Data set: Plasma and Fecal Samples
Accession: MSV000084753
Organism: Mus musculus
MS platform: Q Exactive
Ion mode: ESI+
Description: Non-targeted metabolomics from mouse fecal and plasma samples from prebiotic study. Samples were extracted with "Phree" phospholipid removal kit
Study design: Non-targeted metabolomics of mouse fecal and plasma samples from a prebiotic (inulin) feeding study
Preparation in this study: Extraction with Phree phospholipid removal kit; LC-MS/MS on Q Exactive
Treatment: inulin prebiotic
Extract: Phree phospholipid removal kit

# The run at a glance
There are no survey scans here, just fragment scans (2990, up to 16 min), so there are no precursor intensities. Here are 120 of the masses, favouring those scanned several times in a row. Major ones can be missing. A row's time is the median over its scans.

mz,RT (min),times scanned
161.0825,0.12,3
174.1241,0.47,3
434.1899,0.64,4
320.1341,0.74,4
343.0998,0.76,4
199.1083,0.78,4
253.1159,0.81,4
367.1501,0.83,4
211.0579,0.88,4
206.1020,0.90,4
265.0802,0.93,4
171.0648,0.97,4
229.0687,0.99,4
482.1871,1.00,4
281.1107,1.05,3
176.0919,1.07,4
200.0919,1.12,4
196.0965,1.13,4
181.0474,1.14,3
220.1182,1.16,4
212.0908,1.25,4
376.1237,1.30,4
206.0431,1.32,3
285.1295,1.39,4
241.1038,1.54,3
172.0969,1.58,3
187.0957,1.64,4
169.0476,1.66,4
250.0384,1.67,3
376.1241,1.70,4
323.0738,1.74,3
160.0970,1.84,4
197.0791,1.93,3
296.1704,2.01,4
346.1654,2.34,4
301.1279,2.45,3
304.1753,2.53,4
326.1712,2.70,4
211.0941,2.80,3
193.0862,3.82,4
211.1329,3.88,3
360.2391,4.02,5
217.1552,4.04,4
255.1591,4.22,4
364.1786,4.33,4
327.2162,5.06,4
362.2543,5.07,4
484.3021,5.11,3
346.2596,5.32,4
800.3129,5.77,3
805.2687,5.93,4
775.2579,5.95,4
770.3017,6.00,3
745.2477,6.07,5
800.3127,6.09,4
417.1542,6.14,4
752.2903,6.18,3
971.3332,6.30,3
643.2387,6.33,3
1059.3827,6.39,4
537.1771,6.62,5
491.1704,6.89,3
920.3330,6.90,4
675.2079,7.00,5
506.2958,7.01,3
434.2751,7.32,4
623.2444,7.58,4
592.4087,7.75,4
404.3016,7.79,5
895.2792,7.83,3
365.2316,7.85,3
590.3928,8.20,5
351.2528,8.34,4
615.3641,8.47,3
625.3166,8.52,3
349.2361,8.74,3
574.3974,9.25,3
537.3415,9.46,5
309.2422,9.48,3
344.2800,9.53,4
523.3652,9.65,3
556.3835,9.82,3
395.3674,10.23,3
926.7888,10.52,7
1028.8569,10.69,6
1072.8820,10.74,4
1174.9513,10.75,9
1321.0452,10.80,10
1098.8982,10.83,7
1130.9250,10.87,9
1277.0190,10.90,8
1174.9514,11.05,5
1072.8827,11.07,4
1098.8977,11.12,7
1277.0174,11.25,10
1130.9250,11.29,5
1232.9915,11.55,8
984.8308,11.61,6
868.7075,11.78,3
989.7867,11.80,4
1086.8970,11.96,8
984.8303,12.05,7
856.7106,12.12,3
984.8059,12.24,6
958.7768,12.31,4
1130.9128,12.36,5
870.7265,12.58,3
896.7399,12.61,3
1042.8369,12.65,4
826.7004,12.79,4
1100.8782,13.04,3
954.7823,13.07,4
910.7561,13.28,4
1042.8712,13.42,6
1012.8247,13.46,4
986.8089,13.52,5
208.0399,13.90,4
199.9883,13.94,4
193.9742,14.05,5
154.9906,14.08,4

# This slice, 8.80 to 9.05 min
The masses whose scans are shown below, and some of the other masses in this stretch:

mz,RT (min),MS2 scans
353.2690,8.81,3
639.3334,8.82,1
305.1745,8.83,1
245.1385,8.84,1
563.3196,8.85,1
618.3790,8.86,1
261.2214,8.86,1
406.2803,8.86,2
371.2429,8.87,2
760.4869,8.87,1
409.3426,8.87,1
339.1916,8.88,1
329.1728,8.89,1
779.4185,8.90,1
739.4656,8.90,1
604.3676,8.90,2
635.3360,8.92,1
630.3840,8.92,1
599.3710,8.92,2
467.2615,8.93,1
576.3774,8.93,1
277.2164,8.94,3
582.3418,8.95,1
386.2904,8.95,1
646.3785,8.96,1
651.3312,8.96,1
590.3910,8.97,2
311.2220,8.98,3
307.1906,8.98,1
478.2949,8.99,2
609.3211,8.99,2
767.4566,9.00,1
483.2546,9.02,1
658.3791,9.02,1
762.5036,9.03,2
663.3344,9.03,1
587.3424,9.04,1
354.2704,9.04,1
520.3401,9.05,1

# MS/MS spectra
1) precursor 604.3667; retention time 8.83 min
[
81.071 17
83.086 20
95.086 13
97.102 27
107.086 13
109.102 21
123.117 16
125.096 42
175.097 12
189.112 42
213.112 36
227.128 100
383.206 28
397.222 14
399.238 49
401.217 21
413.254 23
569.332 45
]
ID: Likely formula C30H50O11 ([M+NH4]+, ion C30H54NO11+). Class: Glycerolipids.
Assigned peaks: 569.332 C30H49O10+ | 413.254 C22H37O7+ | 401.217 C20H33O8+ | 399.238 C21H35O7+ | 397.222 C21H33O7+ | 383.206 C20H31O7+ | 227.128 C12H19O4+ | 213.112 C11H17O4+ | 189.112 C9H17O4+ | 175.097 C8H15O4+ | 125.096 C8H13O+ | 123.117 C9H15+ | 109.102 C8H13+ | 107.086 C8H11+ | 97.102 C7H13+ | 95.086 C7H11+ | 83.086 C6H11+ | 81.071 C6H9+

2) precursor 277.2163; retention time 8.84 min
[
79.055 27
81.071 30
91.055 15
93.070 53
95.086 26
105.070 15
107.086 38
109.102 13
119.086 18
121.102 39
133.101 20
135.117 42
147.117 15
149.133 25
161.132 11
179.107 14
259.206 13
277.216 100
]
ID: Ion formula C18H29O2+; adduct and structure open.
Assigned peaks: 277.216 C18H29O2+ (precursor) | 259.206 C18H27O+ | 179.107 C11H15O2+ | 161.132 C12H17+ | 149.133 C11H17+ | 147.117 C11H15+ | 135.117 C10H15+ | 133.101 C10H13+ | 121.102 C9H13+ | 119.086 C9H11+ | 109.102 C8H13+ | 107.086 C8H11+ | 105.070 C8H9+ | 95.086 C7H11+ | 93.070 C7H9+ | 91.055 C7H7+ | 81.071 C6H9+ | 79.055 C6H7+

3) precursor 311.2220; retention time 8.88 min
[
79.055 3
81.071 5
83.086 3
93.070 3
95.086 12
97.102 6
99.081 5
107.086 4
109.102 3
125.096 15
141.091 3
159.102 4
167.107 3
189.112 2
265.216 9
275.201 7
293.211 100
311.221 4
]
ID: Ion formula C18H31O4+; adduct and structure open.
Assigned peaks: 311.221 C18H31O4+ (precursor) | 293.211 C18H29O3+ | 275.201 C18H27O2+ | 265.216 C17H29O2+ | 125.096 C8H13O+ | 107.086 C8H11+ | 99.081 C6H11O+ | 97.102 C7H13+ | 95.086 C7H11+ | 81.071 C6H9+

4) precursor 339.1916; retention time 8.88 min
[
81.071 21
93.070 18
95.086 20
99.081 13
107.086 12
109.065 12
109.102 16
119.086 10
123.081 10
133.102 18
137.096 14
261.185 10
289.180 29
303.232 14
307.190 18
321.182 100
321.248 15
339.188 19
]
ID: Likely formula C20H28O3 ([M+Na]+, ion C20H28NaO3+). A better scan would help confirm this.
Assigned peaks: 289.180 C18H25O3+ | 261.185 C17H25O2+ | 137.096 C9H13O+ | 133.102 C10H13+ | 123.081 C8H11O+ | 119.086 C9H11+ | 109.102 C8H13+ | 109.065 C7H9O+ | 107.086 C8H11+ | 99.081 C6H11O+ | 95.086 C7H11+ | 93.070 C7H9+ | 81.071 C6H9+

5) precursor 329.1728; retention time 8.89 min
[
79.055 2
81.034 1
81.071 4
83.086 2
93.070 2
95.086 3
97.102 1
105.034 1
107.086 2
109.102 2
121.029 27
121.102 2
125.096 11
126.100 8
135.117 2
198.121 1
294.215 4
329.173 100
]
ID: Ion formula probably C18H26NaO4+.
Assigned peaks: 329.173 C18H26NaO4+ (precursor) | 135.117 C10H15+ | 125.096 C8H13O+ | 121.102 C9H13+ | 121.029 C7H5O2+ | 109.102 C8H13+ | 107.086 C8H11+ | 105.034 C7H5O+ | 97.102 C7H13+ | 95.086 C7H11+ | 93.070 C7H9+ | 83.086 C6H11+ | 81.071 C6H9+ | 81.034 C5H5O+ | 79.055 C6H7+

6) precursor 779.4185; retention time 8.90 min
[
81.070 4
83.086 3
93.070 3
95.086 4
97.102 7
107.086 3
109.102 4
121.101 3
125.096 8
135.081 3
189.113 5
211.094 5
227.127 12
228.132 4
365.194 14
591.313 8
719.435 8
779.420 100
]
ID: Fragments with one fitting formula: 135.081 C9H11O+, 125.096 C8H13O+, 121.101 C9H13+, 109.102 C8H13+, 107.086 C8H11+, 97.102 C7H13+, 95.086 C7H11+, 93.070 C7H9+, 83.086 C6H11+, 81.070 C6H9+. No formula scored well. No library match.

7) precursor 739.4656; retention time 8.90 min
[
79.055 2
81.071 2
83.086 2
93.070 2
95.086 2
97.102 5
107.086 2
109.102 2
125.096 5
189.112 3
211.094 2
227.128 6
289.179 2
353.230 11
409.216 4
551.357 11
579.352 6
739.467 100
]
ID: Fragments with one fitting formula: 125.096 C8H13O+, 109.102 C8H13+, 107.086 C8H11+, 97.102 C7H13+, 95.086 C7H11+, 93.070 C7H9+, 83.086 C6H11+, 81.071 C6H9+, 79.055 C6H7+. No formula scored well. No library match.

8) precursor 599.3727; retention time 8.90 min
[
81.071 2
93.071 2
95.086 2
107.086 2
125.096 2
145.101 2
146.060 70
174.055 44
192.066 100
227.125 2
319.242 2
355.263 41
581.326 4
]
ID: Likely formula C34H47NO7 ([M+NH4]+, ion C34H51N2O7+). Class: Steroids and steroid derivatives.
Structure candidates for C34H47NO7 [M+NH4]+, most likely first: CC(CCC(=O)O)C1CCC2C3C(O)CC4CC(OC(=O)CC5C(=O)Nc6ccccc65)CCC4(C)C3CC(O)C12C (in silico): 15% | something else: 85%
Assigned peaks: 355.263 C24H35O2+ | 192.066 C10H10NO3+ | 174.055 C10H8NO2+ | 146.060 C9H8NO+

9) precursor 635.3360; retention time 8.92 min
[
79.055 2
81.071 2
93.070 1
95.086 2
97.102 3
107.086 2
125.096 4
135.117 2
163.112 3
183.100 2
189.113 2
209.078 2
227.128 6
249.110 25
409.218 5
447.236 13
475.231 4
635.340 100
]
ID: Fragments with one fitting formula: 163.112 C11H15O+, 135.117 C10H15+, 125.096 C8H13O+, 107.086 C8H11+, 97.102 C7H13+, 95.086 C7H11+, 93.070 C7H9+, 81.071 C6H9+, 79.055 C6H7+. No formula scored well. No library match.

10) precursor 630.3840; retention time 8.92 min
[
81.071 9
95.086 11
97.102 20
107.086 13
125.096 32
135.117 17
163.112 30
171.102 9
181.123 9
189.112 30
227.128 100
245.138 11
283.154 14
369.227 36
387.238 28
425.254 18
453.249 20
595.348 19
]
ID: Likely formula C32H52O11 ([M+NH4]+, ion C32H56NO11+).
Assigned peaks: 595.348 C32H51O10+ | 453.249 C24H37O8+ | 425.254 C23H37O7+ | 387.238 C20H35O7+ | 369.227 C20H33O6+ | 283.154 C15H23O5+ | 245.138 C12H21O5+ | 227.128 C12H19O4+ | 189.112 C9H17O4+ | 181.123 C11H17O2+ | 171.102 C9H15O3+ | 163.112 C11H15O+ | 135.117 C10H15+ | 125.096 C8H13O+ | 107.086 C8H11+ | 97.102 C7H13+ | 95.086 C7H11+ | 81.071 C6H9+

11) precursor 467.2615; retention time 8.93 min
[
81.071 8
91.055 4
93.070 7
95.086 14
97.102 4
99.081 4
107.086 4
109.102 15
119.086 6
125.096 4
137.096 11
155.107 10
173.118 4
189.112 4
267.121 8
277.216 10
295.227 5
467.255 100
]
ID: Fragments with one fitting formula: 173.118 C9H17O3+, 155.107 C9H15O2+, 137.096 C9H13O+, 125.096 C8H13O+, 119.086 C9H11+, 109.102 C8H13+, 107.086 C8H11+, 99.081 C6H11O+, 97.102 C7H13+, 95.086 C7H11+, 93.070 C7H9+, 91.055 C7H7+, 81.071 C6H9+. Commonly read as 91.055 (benzyl or tropylium), though other structures fit. Formula candidates: C29H39O3S+, score 0.22; C23H40NaO8+, score 0.09. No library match.

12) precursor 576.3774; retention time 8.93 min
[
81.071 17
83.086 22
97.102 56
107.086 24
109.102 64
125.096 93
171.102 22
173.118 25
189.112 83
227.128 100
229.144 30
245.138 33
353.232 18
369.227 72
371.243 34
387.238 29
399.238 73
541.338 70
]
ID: Ion formula probably C29H54NO10+.
Assigned peaks: 541.338 C29H49O9+ | 399.238 C21H35O7+ | 387.238 C20H35O7+ | 371.243 C20H35O6+ | 369.227 C20H33O6+ | 353.232 C20H33O5+ | 245.138 C12H21O5+ | 229.144 C12H21O4+ | 227.128 C12H19O4+ | 189.112 C9H17O4+ | 173.118 C9H17O3+ | 171.102 C9H15O3+ | 125.096 C8H13O+ | 109.102 C8H13+ | 107.086 C8H11+ | 97.102 C7H13+ | 83.086 C6H11+ | 81.071 C6H9+

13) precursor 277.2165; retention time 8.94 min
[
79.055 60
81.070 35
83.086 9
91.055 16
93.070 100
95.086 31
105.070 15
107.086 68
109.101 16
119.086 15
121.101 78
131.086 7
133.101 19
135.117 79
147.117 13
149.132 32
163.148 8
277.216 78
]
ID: Ion formula C18H29O2+; adduct and structure open.
Assigned peaks: 277.216 C18H29O2+ (precursor) | 163.148 C12H19+ | 149.132 C11H17+ | 147.117 C11H15+ | 135.117 C10H15+ | 133.101 C10H13+ | 131.086 C10H11+ | 121.101 C9H13+ | 119.086 C9H11+ | 109.101 C8H13+ | 107.086 C8H11+ | 105.070 C8H9+ | 95.086 C7H11+ | 93.070 C7H9+ | 91.055 C7H7+ | 83.086 C6H11+ | 81.070 C6H9+ | 79.055 C6H7+

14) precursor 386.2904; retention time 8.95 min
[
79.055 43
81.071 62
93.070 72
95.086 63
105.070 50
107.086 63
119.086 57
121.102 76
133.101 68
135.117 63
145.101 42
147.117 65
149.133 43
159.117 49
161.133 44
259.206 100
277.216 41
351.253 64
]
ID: A weak lead: MG 18:3;O, C21H36O5, [M+NH4]+.
Assigned peaks: 351.253 C21H35O4+ | 277.216 C18H29O2+ | 259.206 C18H27O+ | 161.133 C12H17+ | 159.117 C12H15+ | 149.133 C11H17+ | 147.117 C11H15+ | 145.101 C11H13+ | 135.117 C10H15+ | 133.101 C10H13+ | 121.102 C9H13+ | 119.086 C9H11+ | 107.086 C8H11+ | 105.070 C8H9+ | 95.086 C7H11+ | 93.070 C7H9+ | 81.071 C6H9+ | 79.055 C6H7+

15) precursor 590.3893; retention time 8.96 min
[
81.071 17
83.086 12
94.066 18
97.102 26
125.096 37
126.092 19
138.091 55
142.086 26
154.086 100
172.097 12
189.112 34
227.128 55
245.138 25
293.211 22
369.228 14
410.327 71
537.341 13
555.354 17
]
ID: Mass differences fit H2O + NH3 to 555.354, C6H12O6 to 410.327. Formula candidates: C30H56NO10+, score 0.65. Under C30H56NO10+: fragment formulas: 555.354 C30H51O9+, 537.341 C30H49O8+, 410.327 C24H44NO4+, 369.228 C20H33O6+, 293.211 C18H29O3+, 245.138 C12H21O5+, 227.128 C12H19O4+, 189.112 C9H17O4+, 172.097 C8H14NO3+, 154.086 C8H12NO2+, 125.096 C8H13O+, 97.102 C7H13+, 83.086 C6H11+, 81.071 C6H9+. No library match.

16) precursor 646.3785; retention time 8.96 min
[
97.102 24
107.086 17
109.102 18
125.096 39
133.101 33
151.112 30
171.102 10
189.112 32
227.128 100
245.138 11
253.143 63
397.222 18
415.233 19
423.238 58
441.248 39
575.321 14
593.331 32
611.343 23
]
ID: Mass differences fit H2O + NH3 to 611.343. Fragments with one fitting formula: 171.102 C9H15O3+, 151.112 C10H15O+, 133.101 C10H13+, 125.096 C8H13O+, 109.102 C8H13+, 107.086 C8H11+, 97.102 C7H13+. Formula candidates: C36H56NO7S+, score 0.23; C32H56NO12+, score 0.19. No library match.

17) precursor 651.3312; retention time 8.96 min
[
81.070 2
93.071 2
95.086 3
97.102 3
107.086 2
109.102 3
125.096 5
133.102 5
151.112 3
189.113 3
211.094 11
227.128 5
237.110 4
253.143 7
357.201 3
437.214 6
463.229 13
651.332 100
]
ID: Fragments with one fitting formula: 151.112 C10H15O+, 133.102 C10H13+, 125.096 C8H13O+, 109.102 C8H13+, 107.086 C8H11+, 97.102 C7H13+, 95.086 C7H11+, 93.071 C7H9+, 81.070 C6H9+. No formula scored well. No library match.

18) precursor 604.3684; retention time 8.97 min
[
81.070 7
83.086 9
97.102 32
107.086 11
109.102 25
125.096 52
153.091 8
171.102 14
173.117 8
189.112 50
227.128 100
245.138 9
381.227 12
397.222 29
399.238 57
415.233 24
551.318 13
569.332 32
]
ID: Ion formula probably C30H54NO11+.
Assigned peaks: 569.332 C30H49O10+ | 415.233 C21H35O8+ | 399.238 C21H35O7+ | 397.222 C21H33O7+ | 381.227 C21H33O6+ | 245.138 C12H21O5+ | 227.128 C12H19O4+ | 189.112 C9H17O4+ | 173.117 C9H17O3+ | 171.102 C9H15O3+ | 153.091 C9H13O2+ | 125.096 C8H13O+ | 109.102 C8H13+ | 107.086 C8H11+ | 97.102 C7H13+ | 83.086 C6H11+ | 81.070 C6H9+

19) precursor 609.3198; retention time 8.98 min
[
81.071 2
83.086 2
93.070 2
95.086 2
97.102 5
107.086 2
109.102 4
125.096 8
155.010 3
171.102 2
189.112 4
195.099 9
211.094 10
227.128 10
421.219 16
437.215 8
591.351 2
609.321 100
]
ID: Fragments with one fitting formula: 171.102 C9H15O3+, 125.096 C8H13O+, 109.102 C8H13+, 107.086 C8H11+, 97.102 C7H13+, 95.086 C7H11+, 93.070 C7H9+, 83.086 C6H11+, 81.071 C6H9+. No formula scored well. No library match.

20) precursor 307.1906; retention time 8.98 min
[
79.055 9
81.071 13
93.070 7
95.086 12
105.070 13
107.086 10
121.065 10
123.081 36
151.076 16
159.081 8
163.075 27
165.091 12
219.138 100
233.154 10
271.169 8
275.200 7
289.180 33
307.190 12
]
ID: Ion formula C18H27O4+; adduct and structure open.
Assigned peaks: 307.190 C18H27O4+ (precursor) | 289.180 C18H25O3+ | 271.169 C18H23O2+ | 233.154 C15H21O2+ | 219.138 C14H19O2+ | 165.091 C10H13O2+ | 163.075 C10H11O2+ | 159.081 C11H11O+ | 151.076 C9H11O2+ | 123.081 C8H11O+ | 121.065 C8H9O+ | 107.086 C8H11+ | 105.070 C8H9+ | 95.086 C7H11+ | 93.070 C7H9+ | 81.071 C6H9+ | 79.055 C6H7+

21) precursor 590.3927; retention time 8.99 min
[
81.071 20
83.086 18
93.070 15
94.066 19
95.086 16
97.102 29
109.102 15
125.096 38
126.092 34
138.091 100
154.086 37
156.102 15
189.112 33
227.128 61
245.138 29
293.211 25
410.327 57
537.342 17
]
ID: Fragments with one fitting formula: 156.102 C8H14NO2+, 154.086 C8H12NO2+, 138.091 C8H12NO+, 126.092 C7H12NO+, 125.096 C8H13O+, 109.102 C8H13+, 97.102 C7H13+, 95.086 C7H11+, 94.066 C6H8N+, 93.070 C7H9+, 83.086 C6H11+, 81.071 C6H9+. No formula scored well. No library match.

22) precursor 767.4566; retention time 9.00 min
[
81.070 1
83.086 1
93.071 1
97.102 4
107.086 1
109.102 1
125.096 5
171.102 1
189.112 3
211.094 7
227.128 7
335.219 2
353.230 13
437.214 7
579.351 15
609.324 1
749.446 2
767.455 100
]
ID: Ion formula probably C39H68NaO13+. This ion alone may not settle the call.
Assigned peaks: 767.455 C39H68NaO13+ (precursor) | 749.446 C39H66NaO12+ | 609.324 C30H50NaO11+ | 579.351 C30H52NaO9+ | 437.214 C21H34NaO8+ | 353.230 C18H34NaO5+ | 335.219 C18H32NaO4+ | 227.128 C12H19O4+ | 211.094 C9H16NaO4+ | 189.112 C9H17O4+ | 171.102 C9H15O3+ | 125.096 C8H13O+ | 109.102 C8H13+ | 107.086 C8H11+ | 97.102 C7H13+ | 93.071 C7H9+ | 83.086 C6H11+ | 81.070 C6H9+

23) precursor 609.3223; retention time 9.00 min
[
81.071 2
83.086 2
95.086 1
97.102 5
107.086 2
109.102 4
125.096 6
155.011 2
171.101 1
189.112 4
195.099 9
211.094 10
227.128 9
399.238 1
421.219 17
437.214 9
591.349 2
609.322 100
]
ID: Fragments with one fitting formula: 125.096 C8H13O+, 109.102 C8H13+, 107.086 C8H11+, 97.102 C7H13+, 95.086 C7H11+, 83.086 C6H11+, 81.071 C6H9+. No formula scored well. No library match.

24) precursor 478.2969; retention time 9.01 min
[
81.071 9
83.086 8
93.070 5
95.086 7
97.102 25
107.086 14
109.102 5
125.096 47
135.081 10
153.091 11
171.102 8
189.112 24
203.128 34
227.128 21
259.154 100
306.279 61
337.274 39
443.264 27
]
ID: Fragments with one fitting formula: 171.102 C9H15O3+, 135.081 C9H11O+, 125.096 C8H13O+, 109.102 C8H13+, 107.086 C8H11+, 97.102 C7H13+, 95.086 C7H11+, 93.070 C7H9+, 83.086 C6H11+, 81.071 C6H9+. No formula scored well. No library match.

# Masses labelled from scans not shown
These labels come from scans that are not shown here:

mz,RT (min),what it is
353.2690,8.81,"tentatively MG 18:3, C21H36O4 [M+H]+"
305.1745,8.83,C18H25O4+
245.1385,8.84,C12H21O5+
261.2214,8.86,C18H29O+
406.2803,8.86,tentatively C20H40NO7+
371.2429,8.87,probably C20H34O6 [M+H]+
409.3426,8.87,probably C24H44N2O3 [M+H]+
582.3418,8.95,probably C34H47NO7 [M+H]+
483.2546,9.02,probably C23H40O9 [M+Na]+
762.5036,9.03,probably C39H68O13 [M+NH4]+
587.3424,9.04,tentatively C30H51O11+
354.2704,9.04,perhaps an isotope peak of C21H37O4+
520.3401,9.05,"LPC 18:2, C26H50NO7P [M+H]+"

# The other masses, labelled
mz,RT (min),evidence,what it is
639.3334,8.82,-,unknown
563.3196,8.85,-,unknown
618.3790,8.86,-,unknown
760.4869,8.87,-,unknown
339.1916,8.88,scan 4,probably C20H28O3 [M+Na]+
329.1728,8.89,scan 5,tentatively C18H26NaO4+
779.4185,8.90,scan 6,unknown
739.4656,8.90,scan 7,unknown
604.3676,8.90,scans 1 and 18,probably C30H50O11 [M+NH4]+
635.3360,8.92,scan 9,unknown
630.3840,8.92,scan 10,probably C32H52O11 [M+NH4]+
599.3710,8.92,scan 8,probably C34H47NO7 [M+NH4]+
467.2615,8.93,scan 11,unknown
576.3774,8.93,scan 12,tentatively C29H54NO10+
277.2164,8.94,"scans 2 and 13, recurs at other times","C18H29O2+ (perhaps background, or a peak's tail)"
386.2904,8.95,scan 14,"tentatively MG 18:3;O, C21H36O5 [M+NH4]+"
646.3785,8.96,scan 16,unknown
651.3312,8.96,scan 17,unknown
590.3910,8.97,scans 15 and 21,unknown
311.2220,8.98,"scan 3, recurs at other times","C18H31O4+ (perhaps background, or a peak's tail)"
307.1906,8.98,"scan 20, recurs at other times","C18H27O4+ (perhaps background, or a peak's tail)"
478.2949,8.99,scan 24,unknown
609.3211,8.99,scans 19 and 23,unknown
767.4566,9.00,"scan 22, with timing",probably [M+Na]+ of the molecule that gives 762.5036 (C39H68O13)
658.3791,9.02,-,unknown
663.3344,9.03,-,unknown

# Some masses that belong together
- At 9.03 min, 2 masses probably come from one molecule, C39H68O13: 762.5036 [M+NH4]+ and 767.4566 [M+Na]+.